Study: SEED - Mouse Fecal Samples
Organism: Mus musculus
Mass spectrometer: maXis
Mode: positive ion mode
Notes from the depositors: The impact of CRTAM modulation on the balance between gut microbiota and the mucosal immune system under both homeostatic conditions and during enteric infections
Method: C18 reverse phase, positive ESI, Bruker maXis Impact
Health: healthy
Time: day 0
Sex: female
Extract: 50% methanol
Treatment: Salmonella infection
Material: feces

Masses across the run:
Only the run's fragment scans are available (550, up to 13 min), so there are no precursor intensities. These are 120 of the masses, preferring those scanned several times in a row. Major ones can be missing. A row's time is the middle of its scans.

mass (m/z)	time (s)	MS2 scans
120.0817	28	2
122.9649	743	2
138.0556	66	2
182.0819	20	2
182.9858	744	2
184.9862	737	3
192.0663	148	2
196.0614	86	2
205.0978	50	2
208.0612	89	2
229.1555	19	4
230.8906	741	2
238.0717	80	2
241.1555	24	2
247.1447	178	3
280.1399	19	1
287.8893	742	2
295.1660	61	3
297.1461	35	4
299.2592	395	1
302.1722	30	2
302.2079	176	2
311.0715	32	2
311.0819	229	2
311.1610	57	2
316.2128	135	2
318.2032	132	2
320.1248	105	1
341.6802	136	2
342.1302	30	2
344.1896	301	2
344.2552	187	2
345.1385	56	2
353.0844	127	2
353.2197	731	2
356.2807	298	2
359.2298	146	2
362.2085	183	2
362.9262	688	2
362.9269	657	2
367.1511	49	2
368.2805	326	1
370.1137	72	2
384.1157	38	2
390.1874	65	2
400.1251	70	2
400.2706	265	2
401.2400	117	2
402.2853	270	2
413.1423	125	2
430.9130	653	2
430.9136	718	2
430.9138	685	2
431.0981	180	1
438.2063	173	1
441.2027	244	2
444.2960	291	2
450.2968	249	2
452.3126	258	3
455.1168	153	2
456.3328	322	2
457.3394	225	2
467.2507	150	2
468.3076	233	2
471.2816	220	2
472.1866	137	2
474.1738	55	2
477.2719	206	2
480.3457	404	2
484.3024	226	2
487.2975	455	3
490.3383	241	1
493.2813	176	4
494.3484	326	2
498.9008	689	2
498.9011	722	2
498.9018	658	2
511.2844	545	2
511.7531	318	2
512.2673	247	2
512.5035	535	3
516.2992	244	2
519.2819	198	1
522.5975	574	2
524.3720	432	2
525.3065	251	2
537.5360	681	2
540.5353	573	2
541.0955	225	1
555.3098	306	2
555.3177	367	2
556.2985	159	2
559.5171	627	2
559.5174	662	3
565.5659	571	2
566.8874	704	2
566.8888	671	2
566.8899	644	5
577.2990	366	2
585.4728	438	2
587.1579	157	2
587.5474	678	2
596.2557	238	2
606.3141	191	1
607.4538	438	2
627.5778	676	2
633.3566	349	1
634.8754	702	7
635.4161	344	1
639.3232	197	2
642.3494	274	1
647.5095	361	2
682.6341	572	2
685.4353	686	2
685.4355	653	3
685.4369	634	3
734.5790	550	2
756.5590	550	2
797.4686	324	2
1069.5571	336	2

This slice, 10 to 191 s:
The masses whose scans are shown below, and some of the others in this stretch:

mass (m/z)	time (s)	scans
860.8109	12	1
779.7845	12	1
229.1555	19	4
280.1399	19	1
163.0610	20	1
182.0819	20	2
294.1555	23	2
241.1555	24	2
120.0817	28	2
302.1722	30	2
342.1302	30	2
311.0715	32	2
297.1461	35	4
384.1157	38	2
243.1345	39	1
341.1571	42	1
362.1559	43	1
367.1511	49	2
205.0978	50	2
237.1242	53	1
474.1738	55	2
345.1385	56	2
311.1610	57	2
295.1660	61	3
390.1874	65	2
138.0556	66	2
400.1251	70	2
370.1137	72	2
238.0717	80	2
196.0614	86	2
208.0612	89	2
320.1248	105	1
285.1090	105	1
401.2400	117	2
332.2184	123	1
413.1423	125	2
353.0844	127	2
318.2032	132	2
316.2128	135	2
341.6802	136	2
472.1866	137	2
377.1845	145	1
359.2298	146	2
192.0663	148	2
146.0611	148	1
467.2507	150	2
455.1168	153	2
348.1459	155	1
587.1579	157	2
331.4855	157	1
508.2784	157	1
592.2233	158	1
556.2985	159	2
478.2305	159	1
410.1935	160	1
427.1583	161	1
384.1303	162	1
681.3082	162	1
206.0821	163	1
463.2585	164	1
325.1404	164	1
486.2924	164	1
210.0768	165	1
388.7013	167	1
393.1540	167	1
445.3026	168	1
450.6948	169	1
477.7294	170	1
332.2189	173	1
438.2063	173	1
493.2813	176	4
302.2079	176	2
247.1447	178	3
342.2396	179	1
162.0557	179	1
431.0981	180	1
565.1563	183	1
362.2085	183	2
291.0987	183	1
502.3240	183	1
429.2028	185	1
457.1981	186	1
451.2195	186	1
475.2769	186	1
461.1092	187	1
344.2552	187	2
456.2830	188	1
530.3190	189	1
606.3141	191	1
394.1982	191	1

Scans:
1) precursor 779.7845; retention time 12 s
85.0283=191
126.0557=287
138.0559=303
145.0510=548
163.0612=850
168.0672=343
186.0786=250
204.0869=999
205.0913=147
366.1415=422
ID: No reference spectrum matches. No formula scored well. By mass alone: 168.0672 C8H10NO3+, 85.0283 C4H5O2+.

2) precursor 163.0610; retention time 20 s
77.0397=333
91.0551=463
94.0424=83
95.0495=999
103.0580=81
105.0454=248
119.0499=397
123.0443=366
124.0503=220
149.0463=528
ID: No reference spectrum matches. Tentative formulas, best first: C7H7N4O+, score 0.43. By mass alone: 105.0454 C6H5N2+.

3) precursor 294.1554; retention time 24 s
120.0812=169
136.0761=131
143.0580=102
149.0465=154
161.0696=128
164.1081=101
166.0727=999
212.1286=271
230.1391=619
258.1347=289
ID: C12H24NO7+; most likely C12H23NO7 as [M+H]+. No structure assigned.
Peak formulas, by exact mass:
- 258.1347: C12H20NO5+ loss of 2 H2O
- 230.1391: C11H20NO4+ loss of CH2O2 + H2O
- 212.1286: C11H18NO3+
- 166.0727: C5H12NO5+
- 164.1081: C10H14NO+
- 136.0761: C8H10NO+
- 120.0812: C8H10N+
Structure candidates for C12H23NO7 [M+H]+, most likely first:
- 39% CC(C)CC(NC(C=O)C(O)C(O)C(O)CO)C(=O)O
- 6% CC(C)CC(NCC(=O)C(O)C(O)C(O)CO)C(=O)O
- 5% CC(C)(C)C(N)C(=O)OCC(=O)C(O)C(O)C(O)CO
- 50% something else

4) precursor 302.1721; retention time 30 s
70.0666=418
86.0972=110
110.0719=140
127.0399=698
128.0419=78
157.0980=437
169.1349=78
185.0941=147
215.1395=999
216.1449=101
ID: C13H24N3O5+; most likely C13H23N3O5 as [M+H]+. No structure assigned.
Peak formulas, by exact mass:
- 215.1395: C10H19N2O3+ loss of C3H5NO2
- 185.0941: C8H13N2O3+
- 169.1349: C9H17N2O+
- 157.0980: C7H13N2O2+
- 127.0399: C6H7O3+
- 110.0719: C5H8N3+
- 86.0972: C5H12N+
Structure candidates for C13H23N3O5 [M+H]+, most likely first:
- 45% Ser-Pro-Val, CC(C)C(NC(=O)C1CCCN1C(=O)C(N)CO)C(=O)O
- 55% something else

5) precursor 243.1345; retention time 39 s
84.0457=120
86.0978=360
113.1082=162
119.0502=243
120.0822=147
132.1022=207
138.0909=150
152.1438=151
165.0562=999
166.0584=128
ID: Best ion formula, uncertain: C11H19N2O4+.
Peak formulas, by exact mass:
- 165.0562: C9H9O3+
- 152.1438: C10H18N+ loss of CHNO4
- 132.1022: C6H14NO2+
- 120.0822: C8H10N+
- 119.0502: C8H7O+
- 113.1082: C6H13N2+
- 86.0978: C5H12N+
- 84.0457: C4H6NO+

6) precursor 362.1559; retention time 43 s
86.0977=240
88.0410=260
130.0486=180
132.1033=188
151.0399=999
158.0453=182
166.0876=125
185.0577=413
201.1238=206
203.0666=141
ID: C14H24N3O8+; most likely C14H23N3O8 as [M+H]+. No structure assigned.
Peak formulas, by exact mass:
- 203.0666: C7H11N2O5+
- 201.1238: C9H17N2O3+
- 185.0577: C7H9N2O4+
- 166.0876: C9H12NO2+
- 158.0453: C6H8NO4+
- 151.0399: C8H7O3+
- 132.1033: C6H14NO2+
- 86.0977: C5H12N+
Structure candidates for C14H23N3O8 [M+H]+, most likely first:
- 16% Asp-Asp-Ile, CCC(C)C(NC(=O)C(CC(=O)O)NC(=O)C(N)CC(=O)O)C(=O)O
- 11% Asp-Asp-Leu, CC(C)CC(NC(=O)C(CC(=O)O)NC(=O)C(N)CC(=O)O)C(=O)O
- 73% something else

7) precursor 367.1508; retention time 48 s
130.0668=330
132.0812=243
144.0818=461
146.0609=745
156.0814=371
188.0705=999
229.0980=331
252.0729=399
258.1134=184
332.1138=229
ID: Composition C17H23N2O7+; not identified further.
Peak formulas, by exact mass:
- 332.1138: C17H18NO6+ loss of H2O + NH3
- 258.1134: C15H16NO3+
- 229.0980: C13H13N2O2+
- 156.0814: C11H10N+
- 146.0609: C9H8NO+
- 144.0818: C10H10N+
- 132.0812: C9H10N+
- 130.0668: C9H8N+

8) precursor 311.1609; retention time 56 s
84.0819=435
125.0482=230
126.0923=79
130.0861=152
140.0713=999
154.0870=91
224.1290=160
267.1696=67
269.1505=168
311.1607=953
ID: C15H23N2O5+; most likely C15H22N2O5 as [M+H]+. No structure assigned. Likely class: Carboxylic acids and derivatives.
Peak formulas, by exact mass:
- 311.1607: precursor
- 269.1505: C13H21N2O4+ loss of C2H2O
- 224.1290: C12H18NO3+ loss of C3H5NO2
- 154.0870: C8H12NO2+
- 140.0713: C7H10NO2+
- 130.0861: C6H12NO2+
- 126.0923: C7H12NO+
- 125.0482: C6H7NO2+•
- 84.0819: C5H10N+
Structure candidates for C15H22N2O5 [M+H]+, most likely first:
- 7% COc1cn(CCCCC(NC(C)=O)C(=O)O)c(C)cc1=O (in silico)
- 3% CCc1c(O)c(=O)ccn1CCCCC(NC(C)=O)C(=O)O (in silico)
- 90% something else

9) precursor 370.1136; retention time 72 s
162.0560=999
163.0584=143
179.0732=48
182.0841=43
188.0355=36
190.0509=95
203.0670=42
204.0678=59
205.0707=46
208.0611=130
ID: C16H20NO9+; most likely C16H19NO9 as [M+H]+. No structure assigned.
Peak formulas, by exact mass:
- 208.0611: C10H10NO4+
- 205.0707: C8H13O6+
- 204.0678: C11H10NO3+
- 190.0509: C10H8NO3+
- 162.0560: C9H8NO2+

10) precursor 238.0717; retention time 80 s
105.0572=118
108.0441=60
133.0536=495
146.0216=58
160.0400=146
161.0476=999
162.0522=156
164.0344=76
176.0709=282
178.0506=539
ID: C11H12NO5+; most likely C11H11NO5 as [M+H]+. No structure assigned.
Peak formulas, by exact mass:
- 178.0506: C9H8NO3+ loss of C2H4O2
- 176.0709: C10H10NO2+ loss of CH2O3
- 164.0344: C8H6NO3+ loss of C3H6O2
- 161.0476: C9H7NO2+•
- 160.0400: C9H6NO2+ loss of C2H6O3
- 133.0536: C8H7NO+•
- 108.0441: C6H6NO+
- 105.0572: C7H7N+•

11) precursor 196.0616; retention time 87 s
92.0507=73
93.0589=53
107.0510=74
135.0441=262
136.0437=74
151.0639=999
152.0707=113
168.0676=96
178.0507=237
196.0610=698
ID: C9H10NO4+; most likely C9H9NO4 as [M+H]+. No structure assigned.
Peak formulas, by exact mass:
- 196.0610: precursor
- 178.0507: C9H8NO3+ loss of H2O
- 152.0707: C8H10NO2+ loss of CO2
- 151.0639: C8H9NO2+•
- 135.0441: C8H7O2+ loss of CH3NO2
- 92.0507: C6H6N+

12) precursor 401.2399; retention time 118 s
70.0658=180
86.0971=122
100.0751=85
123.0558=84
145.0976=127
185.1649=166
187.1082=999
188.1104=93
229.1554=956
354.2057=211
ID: C18H33N4O6+; most likely C18H32N4O6 as [M+H]+. No structure assigned.
Peak formulas, by exact mass:
- 354.2057: C17H28N3O5+ loss of CH5NO
- 229.1554: C11H21N2O3+
- 187.1082: C8H15N2O3+
- 185.1649: C10H21N2O+
- 145.0976: C6H13N2O2+
- 123.0558: C6H7N2O+
- 86.0971: C5H12N+
- 70.0658: C4H8N+

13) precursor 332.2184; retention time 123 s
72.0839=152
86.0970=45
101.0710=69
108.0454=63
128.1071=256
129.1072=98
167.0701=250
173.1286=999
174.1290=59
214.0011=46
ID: C15H30N3O5+; most likely C15H29N3O5 as [M+H]+. No structure assigned. Likely class: Carboxylic acids and derivatives.
Peak formulas, by exact mass:
- 173.1286: C8H17N2O2+
- 167.0701: C7H9N3O2+•
- 128.1071: C7H14NO+
- 108.0454: C6H6NO+
- 101.0710: C4H9N2O+
- 86.0970: C5H12N+

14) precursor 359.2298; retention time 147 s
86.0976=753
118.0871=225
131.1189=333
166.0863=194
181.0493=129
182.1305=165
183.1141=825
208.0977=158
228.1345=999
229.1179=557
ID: C16H31N4O5+; most likely C16H30N4O5 as [M+H]+. No structure assigned. Likely class: Carboxylic acids and derivatives.
Peak formulas, by exact mass:
- 228.1345: C10H18N3O3+
- 183.1141: C9H15N2O2+
- 182.1305: C9H16N3O+
- 181.0493: C7H7N3O3+•
- 166.0863: C9H12NO2+
- 131.1189: C6H15N2O+
- 118.0871: C5H12NO2+
- 86.0976: C5H12N+
Structure candidates for C16H30N4O5 [M+H]+, most likely first:
- 19% Ile-Gln-Val, CCC(C)C(N)C(=O)NC(CCC(N)=O)C(=O)NC(C(=O)O)C(C)C
- 9% Leu-Gln-Val, CC(C)CC(N)C(=O)NC(CCC(N)=O)C(=O)NC(C(=O)O)C(C)C
- 72% something else

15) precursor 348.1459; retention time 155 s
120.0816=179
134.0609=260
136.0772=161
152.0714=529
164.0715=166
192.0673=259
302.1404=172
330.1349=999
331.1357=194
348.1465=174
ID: C18H22NO6+; most likely C18H21NO6 as [M+H]+. No structure assigned.
Peak formulas, by exact mass:
- 348.1465: precursor
- 330.1349: C18H20NO5+ loss of H2O
- 302.1404: C17H20NO4+ loss of CH2O2
- 192.0673: C10H10NO3+
- 164.0715: C9H10NO2+
- 152.0714: C8H10NO2+
- 136.0772: C8H10NO+
- 134.0609: C8H8NO+
- 120.0816: C8H10N+

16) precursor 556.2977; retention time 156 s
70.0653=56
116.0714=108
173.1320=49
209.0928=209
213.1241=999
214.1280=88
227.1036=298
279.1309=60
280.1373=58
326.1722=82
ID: C25H42N5O9+; most likely C25H41N5O9 as [M+H]+. No structure assigned.
Peak formulas, by exact mass:
- 326.1722: C15H24N3O5+
- 279.1309: C9H19N4O6+
- 227.1036: C10H15N2O4+
- 213.1241: C10H17N2O3+
- 209.0928: C10H13N2O3+
- 116.0714: C5H10NO2+
- 70.0653: C4H8N+
Structure candidates for C25H41N5O9 [M+H]+, most likely first:
- 21% CC(=O)NC(C(=O)NC(C(=O)NC(C(=O)N1CCCC1C(=O)N1CCCC1C(=O)O)C(C)C)C(C)O)C(C)O (in silico)
- 79% something else

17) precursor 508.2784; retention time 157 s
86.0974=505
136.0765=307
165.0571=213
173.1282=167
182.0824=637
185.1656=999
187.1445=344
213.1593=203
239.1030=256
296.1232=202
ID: C24H38N5O7+; most likely C24H37N5O7 as [M+H]+. No structure assigned. Likely class: Polypeptides.
Peak formulas, by exact mass:
- 296.1232: C8H18N5O7+
- 187.1445: C9H19N2O2+
- 185.1656: C10H21N2O+
- 182.0824: C9H12NO3+
- 136.0765: C8H10NO+
- 86.0974: C5H12N+
Structure candidates for C24H37N5O7 [M+H]+, most likely first:
- 8% CC(C)CC(N)C(=O)NC(C(=O)NCC(=O)NCC(=O)NC(Cc1ccc(O)cc1)C(=O)O)C(C)C (in silico)
- 3% CCC(C)C(N)C(=O)NC(C(=O)NCC(=O)NCC(=O)NC(Cc1ccc(O)cc1)C(=O)O)C(C)C (in silico)
- 89% something else

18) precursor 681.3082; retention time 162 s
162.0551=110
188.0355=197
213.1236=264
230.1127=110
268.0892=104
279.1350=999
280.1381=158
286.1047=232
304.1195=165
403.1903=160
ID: C30H45N6O12+; most likely C30H44N6O12 as [M+H]+. No structure assigned.
Peak formulas, by exact mass:
- 403.1903: C21H27N2O6+
- 286.1047: C11H16N3O6+
- 279.1350: C14H19N2O4+
- 230.1127: C7H14N6O3+•
- 213.1236: C10H17N2O3+
- 188.0355: C10H6NO3+
- 162.0551: C9H8NO2+
Structure candidates for C30H44N6O12 [M+H]+, most likely first:
- 17% CC(C)C(NC(=O)C(CO)NC(=O)C(CO)NC(=O)C(N)CCC(=O)O)C(=O)N1CCCC1C(=O)NC(Cc1ccc(O)cc1)C(=O)O (in silico)
- 83% something else

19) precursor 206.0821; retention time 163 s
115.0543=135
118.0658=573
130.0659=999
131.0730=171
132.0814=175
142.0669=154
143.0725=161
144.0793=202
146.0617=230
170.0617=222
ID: Level 2: Indolelactic acid | C11H11NO3 | [M+H]+ | O=C(O)C(O)Cc1c[nH]c2ccccc12. Belongs to Indoles and derivatives.
Peak formulas, by exact mass:
- 170.0617: C11H8NO+ loss of 2 H2O
- 146.0617: C9H8NO+ loss of C2H4O2
- 132.0814: C9H10N+ (*Cc1c[nH]c2ccccc12)
- 131.0730: C9H9N+•
- 130.0659: C9H8N+ indolylmethyl (quinolinium)
- 118.0658: C8H8N+ (*c1c[nH]c2ccccc12)
- 115.0543: C9H7+ loss of C2H5NO3

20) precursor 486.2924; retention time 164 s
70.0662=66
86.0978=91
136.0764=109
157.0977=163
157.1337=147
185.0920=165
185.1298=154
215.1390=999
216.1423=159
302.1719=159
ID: C22H40N5O7+; most likely C22H39N5O7 as [M+H]+. No structure assigned.
Peak formulas, by exact mass:
- 302.1719: C13H24N3O5+
- 185.1298: C9H17N2O2+
- 157.1337: C8H17N2O+
- 157.0977: C7H13N2O2+
- 136.0764: C8H10NO+
- 86.0978: C5H12N+
- 70.0662: C4H8N+
Structure candidates for C22H39N5O7 [M+H]+, most likely first:
- 9% CC(C)CC(N)C(=O)NC(C)C(=O)NC(CO)C(=O)N1CCCC1C(=O)NC(C(=O)O)C(C)C (in silico)
- 3% CC(C)CC(NC(=O)C(C)N)C(=O)NC(CO)C(=O)N1CCCC1C(=O)NC(C(=O)O)C(C)C (in silico)
- 88% something else

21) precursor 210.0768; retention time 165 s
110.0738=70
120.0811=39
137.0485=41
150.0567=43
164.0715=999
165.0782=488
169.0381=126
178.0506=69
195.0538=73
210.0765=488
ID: C10H12NO4+; most likely C10H11NO4 as [M+H]+. No structure assigned.
Peak formulas, by exact mass:
- 210.0765: precursor
- 178.0506: C9H8NO3+ loss of CH4O
- 169.0381: C7H7NO4+•
- 164.0715: C9H10NO2+ loss of CH2O2
- 150.0567: C8H8NO2+ loss of C2H4O2

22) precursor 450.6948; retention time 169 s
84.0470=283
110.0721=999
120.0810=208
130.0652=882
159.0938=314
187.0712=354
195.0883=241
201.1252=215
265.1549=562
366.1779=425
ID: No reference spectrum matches. No formula scored well. By mass alone: 130.0652 C9H8N+, 120.0810 C8H10N+. Often a marker: 130.0652 (indole methylene), 120.0810 (phenylalanine immonium); isomers are possible.

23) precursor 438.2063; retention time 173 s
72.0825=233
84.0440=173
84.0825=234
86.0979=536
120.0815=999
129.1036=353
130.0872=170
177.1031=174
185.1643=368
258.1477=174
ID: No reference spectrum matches. No formula scored well. By mass alone: 130.0872 C6H12NO2+, 129.1036 C6H13N2O+, 120.0815 C8H10N+, 86.0979 C5H12N+, 84.0440 C4H6NO+. Often a marker: 120.0815 (phenylalanine immonium), 84.0440 (glutamate or glutamine fragment); isomers are possible.

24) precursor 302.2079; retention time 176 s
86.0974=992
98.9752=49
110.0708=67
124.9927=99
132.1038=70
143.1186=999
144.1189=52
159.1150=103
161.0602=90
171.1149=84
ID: C14H28N3O4+; most likely C14H27N3O4 as [M+H]+. No structure assigned.
Peak formulas, by exact mass:
- 161.0602: C10H9O2+
- 143.1186: C7H15N2O+
- 86.0974: C5H12N+
Structure candidates for C14H27N3O4 [M+H]+, most likely first:
- 17% Gly-Ile-Ile, CCC(C)C(NC(=O)C(NC(=O)CN)C(C)CC)C(=O)O
- 5% Gly-Leu-Ile, CCC(C)C(NC(=O)C(CC(C)C)NC(=O)CN)C(=O)O
- 4% Gly-Ile-Leu, CCC(C)C(NC(=O)CN)C(=O)NC(CC(C)C)C(=O)O
- 74% something else

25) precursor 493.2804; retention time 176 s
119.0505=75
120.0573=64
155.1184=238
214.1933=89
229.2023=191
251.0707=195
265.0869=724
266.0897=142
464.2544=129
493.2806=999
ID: [M+H]+ of C28H36N4O4; a weak lead is O=C1C2c3cc(ccc3OC2c2ccc(O)cc2)C2CC(O)=NCCCN1CCCCNCCCN2 or something close to it.
Peak formulas, by exact mass:
- 493.2806: precursor
- 464.2544: C27H34N3O4+ loss of CH3N
- 265.0869: C17H13O3+
- 251.0707: C16H11O3+
- 229.2023: C11H25N4O+
- 214.1933: C11H24N3O+
- 155.1184: C8H15N2O+
- 119.0505: C8H7O+
Structure candidates for C28H36N4O4 [M+H]+, most likely first:
- 35% O=C1C2c3cc(ccc3OC2c2ccc(O)cc2)C2CC(O)=NCCCN1CCCCNCCCN2
- 12% O=C1CC2NCCCNCCCCN(CCCN1)C(=O)C=Cc1ccc(O)c(c1)Oc1ccc2cc1
- 11% O=C1CC2NCCCNCCCCN(CCCN1)C(=O)C1c3c(cccc32)OC1c1ccc(O)cc1
- 6% O=C1CC2NCCCCNCCCN(CCCN1)C(=O)C1c3cc2ccc3OC1c1ccc(O)cc1
- 36% something else

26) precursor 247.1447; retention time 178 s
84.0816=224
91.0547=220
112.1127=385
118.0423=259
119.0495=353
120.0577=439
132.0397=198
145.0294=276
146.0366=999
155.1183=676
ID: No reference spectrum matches. Tentative formulas, best first: C14H19N2O2+, score 0.76. Under C14H19N2O2+: assigned ions: 155.1183 C8H15N2O+, 145.0294 C9H5O2+, 119.0495 C8H7O+, 112.1127 C7H14N+, 91.0547 C7H7+, 84.0816 C5H10N+.

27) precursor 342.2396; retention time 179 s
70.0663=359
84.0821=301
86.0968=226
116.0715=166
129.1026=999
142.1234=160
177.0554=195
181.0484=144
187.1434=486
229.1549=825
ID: Best ion formula, uncertain: C17H32N3O4+.
Peak formulas, by exact mass:
- 229.1549: C11H21N2O3+
- 177.0554: C10H9O3+
- 142.1234: C8H16NO+
- 129.1026: C6H13N2O+
- 116.0715: C5H10NO2+
- 86.0968: C5H12N+
- 84.0821: C5H10N+
- 70.0663: C4H8N+
Structure candidates for C17H31N3O4 [M+H]+, most likely first:
- 12% diprotin A, CCC(C)C(N)C(=O)N1CCCC1C(=O)NC(C(=O)O)C(C)CC
- 5% Leu-Pro-Ile, CCC(C)C(NC(=O)C1CCCN1C(=O)C(N)CC(C)C)C(=O)O
- 4% Ile-Pro-Leu, CCC(C)C(N)C(=O)N1CCCC1C(=O)NC(CC(C)C)C(=O)O
- 4% Ile-Leu-Pro, CCC(C)C(N)C(=O)NC(CC(C)C)C(=O)N1CCCC1C(=O)O
- 75% something else

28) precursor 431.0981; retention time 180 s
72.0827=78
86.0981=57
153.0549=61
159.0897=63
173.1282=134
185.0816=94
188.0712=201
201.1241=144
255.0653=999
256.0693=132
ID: C21H19O10+; most likely C21H18O10 as [M+H]+. No structure assigned.
Peak formulas, by exact mass:
- 255.0653: C15H11O4+
- 185.0816: C9H13O4+
- 153.0549: C8H9O3+
Structure candidates for C21H18O10 [M+H]+, most likely first:
- 7% O=C(O)C1OC(Oc2cc(O)c3c(=O)cc(-c4ccccc4)oc3c2)C(O)C(O)C1O
- 3% daidzein-7-o-glucuronide, O=C(O)C1OC(Oc2ccc3c(=O)c(-c4ccc(O)cc4)coc3c2)C(O)C(O)C1O
- 90% something else

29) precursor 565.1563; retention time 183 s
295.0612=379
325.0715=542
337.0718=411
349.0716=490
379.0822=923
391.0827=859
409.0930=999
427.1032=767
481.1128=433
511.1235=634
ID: Composition C26H29O14+; not identified further. Likely class: Flavonoids.
Peak formulas, by exact mass:
- 511.1235: C26H23O11+ loss of 3 H2O
- 481.1128: C25H21O10+
- 427.1032: C22H19O9+
- 337.0718: C19H13O6+
- 325.0715: C18H13O6+
- 295.0612: C17H11O5+

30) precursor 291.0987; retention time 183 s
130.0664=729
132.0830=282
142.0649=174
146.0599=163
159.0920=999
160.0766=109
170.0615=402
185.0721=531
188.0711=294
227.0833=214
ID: Tentatively Malonyltryptophan, O=C(O)CC(=O)NC(Cc1c[nH]c2ccccc12)C(=O)O (C14H14N2O5, [M+H]+). Likely class: Carboxylic acids and derivatives.
Peak formulas, by exact mass:
- 227.0833: C13H11N2O2+ loss of CH2O2 + H2O
- 188.0711: C11H10NO2+
- 185.0721: C11H9N2O+
- 170.0615: C11H8NO+
- 160.0766: C10H10NO+
- 159.0920: C10H11N2+
- 146.0599: C9H8NO+
- 130.0664: C9H8N+
Structure candidates for C14H14N2O5 [M+H]+, most likely first:
- 66% Malonyltryptophan, O=C(O)CC(=O)NC(Cc1c[nH]c2ccccc12)C(=O)O
- 34% something else

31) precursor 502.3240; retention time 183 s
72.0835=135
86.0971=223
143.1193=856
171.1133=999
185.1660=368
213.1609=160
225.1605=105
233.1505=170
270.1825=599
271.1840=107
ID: Best ion formula, uncertain: C23H44N5O7+.
Peak formulas, by exact mass:
- 270.1825: C13H24N3O3+
- 233.1505: C10H21N2O4+
- 225.1605: C12H21N2O2+
- 213.1609: C11H21N2O2+
- 185.1660: C10H21N2O+
- 171.1133: C8H15N2O2+
- 143.1193: C7H15N2O+
- 86.0971: C5H12N+

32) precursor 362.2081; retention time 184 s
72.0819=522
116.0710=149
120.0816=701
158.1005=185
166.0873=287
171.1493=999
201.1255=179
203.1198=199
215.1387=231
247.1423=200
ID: C19H28N3O4+; most likely C19H27N3O4 as [M+H]+. No structure assigned. A better scan would help confirm this.
Peak formulas, by exact mass:
- 203.1198: C12H15N2O+
- 201.1255: C9H17N2O3+
- 171.1493: C9H19N2O+
- 166.0873: C9H12NO2+
- 120.0816: C8H10N+
- 116.0710: C5H10NO2+
- 72.0819: C4H10N+
Structure candidates for C19H27N3O4 [M+H]+, most likely first:
- 18% Phe-Pro-Val, CC(C)C(NC(=O)C1CCCN1C(=O)C(N)Cc1ccccc1)C(=O)O
- 7% Phe-Val-Pro, CC(C)C(NC(=O)C(N)Cc1ccccc1)C(=O)N1CCCC1C(=O)O
- 75% something else

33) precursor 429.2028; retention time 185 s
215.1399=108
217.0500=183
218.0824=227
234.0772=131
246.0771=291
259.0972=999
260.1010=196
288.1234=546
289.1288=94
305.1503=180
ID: Best ion formula, uncertain: C23H29N2O6+.
Peak formulas, by exact mass:
- 305.1503: C16H21N2O4+
- 288.1234: C16H18NO4+
- 259.0972: C15H15O4+
- 246.0771: C13H12NO4+
- 234.0772: C12H12NO4+
- 218.0824: C12H12NO3+
- 217.0500: C12H9O4+
- 215.1399: C10H19N2O3+

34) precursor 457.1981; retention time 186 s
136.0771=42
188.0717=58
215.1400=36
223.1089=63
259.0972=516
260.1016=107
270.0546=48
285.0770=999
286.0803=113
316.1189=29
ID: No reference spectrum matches. Tentative formulas, best first: C24H29N2O7+, score 0.40.

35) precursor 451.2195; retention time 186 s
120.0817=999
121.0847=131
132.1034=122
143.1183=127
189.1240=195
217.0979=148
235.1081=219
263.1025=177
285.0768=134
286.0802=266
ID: C21H31N4O7+; most likely C21H30N4O7 as [M+H]+. No structure assigned. Likely class: Polypeptides.
Peak formulas, by exact mass:
- 286.0802: C11H14N2O7+•
- 235.1081: C12H15N2O3+
- 217.0979: C12H13N2O2+
- 189.1240: C8H17N2O3+
- 143.1183: C7H15N2O+
- 132.1034: C6H14NO2+
- 120.0817: C8H10N+
Structure candidates for C21H30N4O7 [M+H]+, most likely first:
- 15% CC(C)CC(NC(=O)CNC(=O)C(CC(=O)O)NC(=O)C(N)Cc1ccccc1)C(=O)O (in silico)
- 6% CCC(C)C(NC(=O)CNC(=O)C(CC(=O)O)NC(=O)C(N)Cc1ccccc1)C(=O)O (in silico)
- 79% something else

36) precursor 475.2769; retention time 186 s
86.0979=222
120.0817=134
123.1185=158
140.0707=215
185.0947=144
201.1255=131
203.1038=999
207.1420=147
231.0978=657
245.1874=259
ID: C21H39N4O8+; most likely C21H38N4O8 as [M+H]+. No structure assigned.
Peak formulas, by exact mass:
- 245.1874: C12H25N2O3+
- 231.0978: C9H15N2O5+
- 203.1038: C8H15N2O4+
- 201.1255: C9H17N2O3+
- 185.0947: C11H11N3+•
- 140.0707: C7H10NO2+
- 123.1185: C9H15+
- 120.0817: C8H10N+
- 86.0979: C5H12N+

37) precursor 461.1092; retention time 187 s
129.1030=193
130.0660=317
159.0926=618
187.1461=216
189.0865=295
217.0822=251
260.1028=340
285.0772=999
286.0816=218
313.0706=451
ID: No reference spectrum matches. No formula scored well. Losses from the precursor: C6H8O6 to 285.0772. By mass alone: 159.0926 C10H11N2+, 130.0660 C9H8N+. Often a marker: 159.0926 (tryptophan immonium), 130.0660 (indole methylene); isomers are possible.

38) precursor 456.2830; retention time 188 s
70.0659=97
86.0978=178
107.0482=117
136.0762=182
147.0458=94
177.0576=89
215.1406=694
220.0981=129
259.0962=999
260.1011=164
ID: Best ion formula, uncertain: C21H38N5O6+. A better scan would help confirm this.
Peak formulas, by exact mass:
- 220.0981: C12H14NO3+
- 215.1406: C10H19N2O3+
- 147.0458: C9H7O2+
- 136.0762: C8H10NO+
- 107.0482: C5H5N3+•
- 86.0978: C5H12N+
- 70.0659: C4H8N+

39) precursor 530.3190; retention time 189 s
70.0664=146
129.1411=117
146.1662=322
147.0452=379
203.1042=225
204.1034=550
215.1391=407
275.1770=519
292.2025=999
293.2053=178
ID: Best ion formula, uncertain: C24H44N5O8+. A better scan would help confirm this.
Peak formulas, by exact mass:
- 292.2025: C16H26N3O2+
- 275.1770: C16H23N2O2+
- 204.1034: C12H14NO2+
- 203.1042: C8H15N2O4+
- 147.0452: C9H7O2+
- 146.1662: C7H20N3+
- 70.0664: C4H8N+

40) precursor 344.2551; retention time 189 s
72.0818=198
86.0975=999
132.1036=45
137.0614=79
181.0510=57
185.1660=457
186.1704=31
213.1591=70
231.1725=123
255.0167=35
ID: C17H34N3O4+; most likely C17H33N3O4 as [M+H]+. No structure assigned. Likely class: Polypeptides.
Peak formulas, by exact mass:
- 231.1725: C11H23N2O3+
- 185.1660: C10H21N2O+
- 181.0510: C9H9O4+
- 137.0614: C8H9O2+
- 132.1036: C6H14NO2+
- 86.0975: C5H12N+
- 72.0818: C4H10N+
Structure candidates for C17H33N3O4 [M+H]+, most likely first:
- 6% Val-Ile-Ile, CCC(C)C(NC(=O)C(NC(=O)C(N)C(C)C)C(C)CC)C(=O)O
- 4% Val-Ile-Leu, CCC(C)C(NC(=O)C(N)C(C)C)C(=O)NC(CC(C)C)C(=O)O
- 3% Val-Leu-Ile, CCC(C)C(NC(=O)C(CC(C)C)NC(=O)C(N)C(C)C)C(=O)O
- 87% something else

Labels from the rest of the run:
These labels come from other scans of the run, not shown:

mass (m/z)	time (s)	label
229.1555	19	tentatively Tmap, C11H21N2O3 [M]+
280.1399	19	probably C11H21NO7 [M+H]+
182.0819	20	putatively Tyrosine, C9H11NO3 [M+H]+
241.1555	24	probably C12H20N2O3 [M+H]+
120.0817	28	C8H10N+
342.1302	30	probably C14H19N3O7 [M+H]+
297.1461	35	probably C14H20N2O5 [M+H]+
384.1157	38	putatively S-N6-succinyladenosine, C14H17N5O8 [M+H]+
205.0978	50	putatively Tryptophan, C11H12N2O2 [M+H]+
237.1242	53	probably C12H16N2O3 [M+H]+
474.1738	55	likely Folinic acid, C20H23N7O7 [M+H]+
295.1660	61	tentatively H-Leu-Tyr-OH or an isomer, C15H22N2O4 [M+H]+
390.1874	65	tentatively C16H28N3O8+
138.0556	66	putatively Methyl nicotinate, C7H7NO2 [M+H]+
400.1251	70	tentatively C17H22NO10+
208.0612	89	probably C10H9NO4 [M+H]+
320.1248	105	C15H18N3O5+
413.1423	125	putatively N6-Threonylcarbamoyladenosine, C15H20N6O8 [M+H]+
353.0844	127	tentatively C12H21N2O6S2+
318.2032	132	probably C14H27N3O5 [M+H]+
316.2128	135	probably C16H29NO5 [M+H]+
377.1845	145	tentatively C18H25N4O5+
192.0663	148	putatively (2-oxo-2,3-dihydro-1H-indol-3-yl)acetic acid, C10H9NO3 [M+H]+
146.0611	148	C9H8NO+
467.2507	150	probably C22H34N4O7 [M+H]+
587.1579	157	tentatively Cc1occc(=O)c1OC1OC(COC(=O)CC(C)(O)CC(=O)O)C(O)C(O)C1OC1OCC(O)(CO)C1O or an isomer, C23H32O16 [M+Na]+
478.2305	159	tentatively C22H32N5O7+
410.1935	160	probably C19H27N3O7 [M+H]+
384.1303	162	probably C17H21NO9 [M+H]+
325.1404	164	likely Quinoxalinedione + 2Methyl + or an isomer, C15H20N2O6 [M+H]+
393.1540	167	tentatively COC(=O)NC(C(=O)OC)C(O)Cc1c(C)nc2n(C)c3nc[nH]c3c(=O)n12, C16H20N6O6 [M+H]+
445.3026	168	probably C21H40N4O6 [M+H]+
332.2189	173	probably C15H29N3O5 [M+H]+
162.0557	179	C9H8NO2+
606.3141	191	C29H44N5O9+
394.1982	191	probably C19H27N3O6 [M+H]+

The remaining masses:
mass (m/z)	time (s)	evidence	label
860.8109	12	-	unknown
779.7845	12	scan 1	unknown
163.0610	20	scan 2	unknown
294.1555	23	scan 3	probably C12H23NO7 [M+H]+
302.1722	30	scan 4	probably C13H23N3O5 [M+H]+
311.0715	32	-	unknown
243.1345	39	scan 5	tentatively C11H19N2O4+
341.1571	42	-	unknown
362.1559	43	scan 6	probably C14H23N3O8 [M+H]+
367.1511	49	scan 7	C17H23N2O7+
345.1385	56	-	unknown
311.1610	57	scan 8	probably C15H22N2O5 [M+H]+
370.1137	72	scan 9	probably C16H19NO9 [M+H]+
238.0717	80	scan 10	probably C11H11NO5 [M+H]+
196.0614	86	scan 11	probably C9H9NO4 [M+H]+
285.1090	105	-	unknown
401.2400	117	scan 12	probably C18H32N4O6 [M+H]+
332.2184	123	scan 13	probably C15H29N3O5 [M+H]+
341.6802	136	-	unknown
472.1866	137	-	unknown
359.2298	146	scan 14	probably C16H30N4O5 [M+H]+
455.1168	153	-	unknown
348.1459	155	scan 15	probably C18H21NO6 [M+H]+
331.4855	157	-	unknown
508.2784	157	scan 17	probably C24H37N5O7 [M+H]+
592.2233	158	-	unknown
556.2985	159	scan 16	probably C25H41N5O9 [M+H]+
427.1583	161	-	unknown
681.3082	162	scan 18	probably C30H44N6O12 [M+H]+
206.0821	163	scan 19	putatively Indolelactic acid, C11H11NO3 [M+H]+
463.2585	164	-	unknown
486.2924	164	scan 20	probably C22H39N5O7 [M+H]+
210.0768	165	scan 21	probably C10H11NO4 [M+H]+
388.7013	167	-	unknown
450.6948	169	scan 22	unknown
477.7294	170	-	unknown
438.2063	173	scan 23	unknown
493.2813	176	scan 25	tentatively O=C1C2c3cc(ccc3OC2c2ccc(O)cc2)C2CC(O)=NCCCN1CCCCNCCCN2 or an isomer, C28H36N4O4 [M+H]+
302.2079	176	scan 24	probably C14H27N3O4 [M+H]+
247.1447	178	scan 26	unknown
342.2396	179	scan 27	tentatively C17H32N3O4+
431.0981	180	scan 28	probably C21H18O10 [M+H]+
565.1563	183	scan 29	C26H29O14+
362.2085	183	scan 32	probably C19H27N3O4 [M+H]+
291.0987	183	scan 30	tentatively Malonyltryptophan, C14H14N2O5 [M+H]+
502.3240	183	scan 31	tentatively C23H44N5O7+
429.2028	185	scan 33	tentatively C23H29N2O6+
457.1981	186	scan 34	unknown
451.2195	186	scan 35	probably C21H30N4O7 [M+H]+
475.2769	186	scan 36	probably C21H38N4O8 [M+H]+
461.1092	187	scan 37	unknown
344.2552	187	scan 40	probably C17H33N3O4 [M+H]+
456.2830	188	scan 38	tentatively C21H38N5O6+
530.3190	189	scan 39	tentatively C24H44N5O8+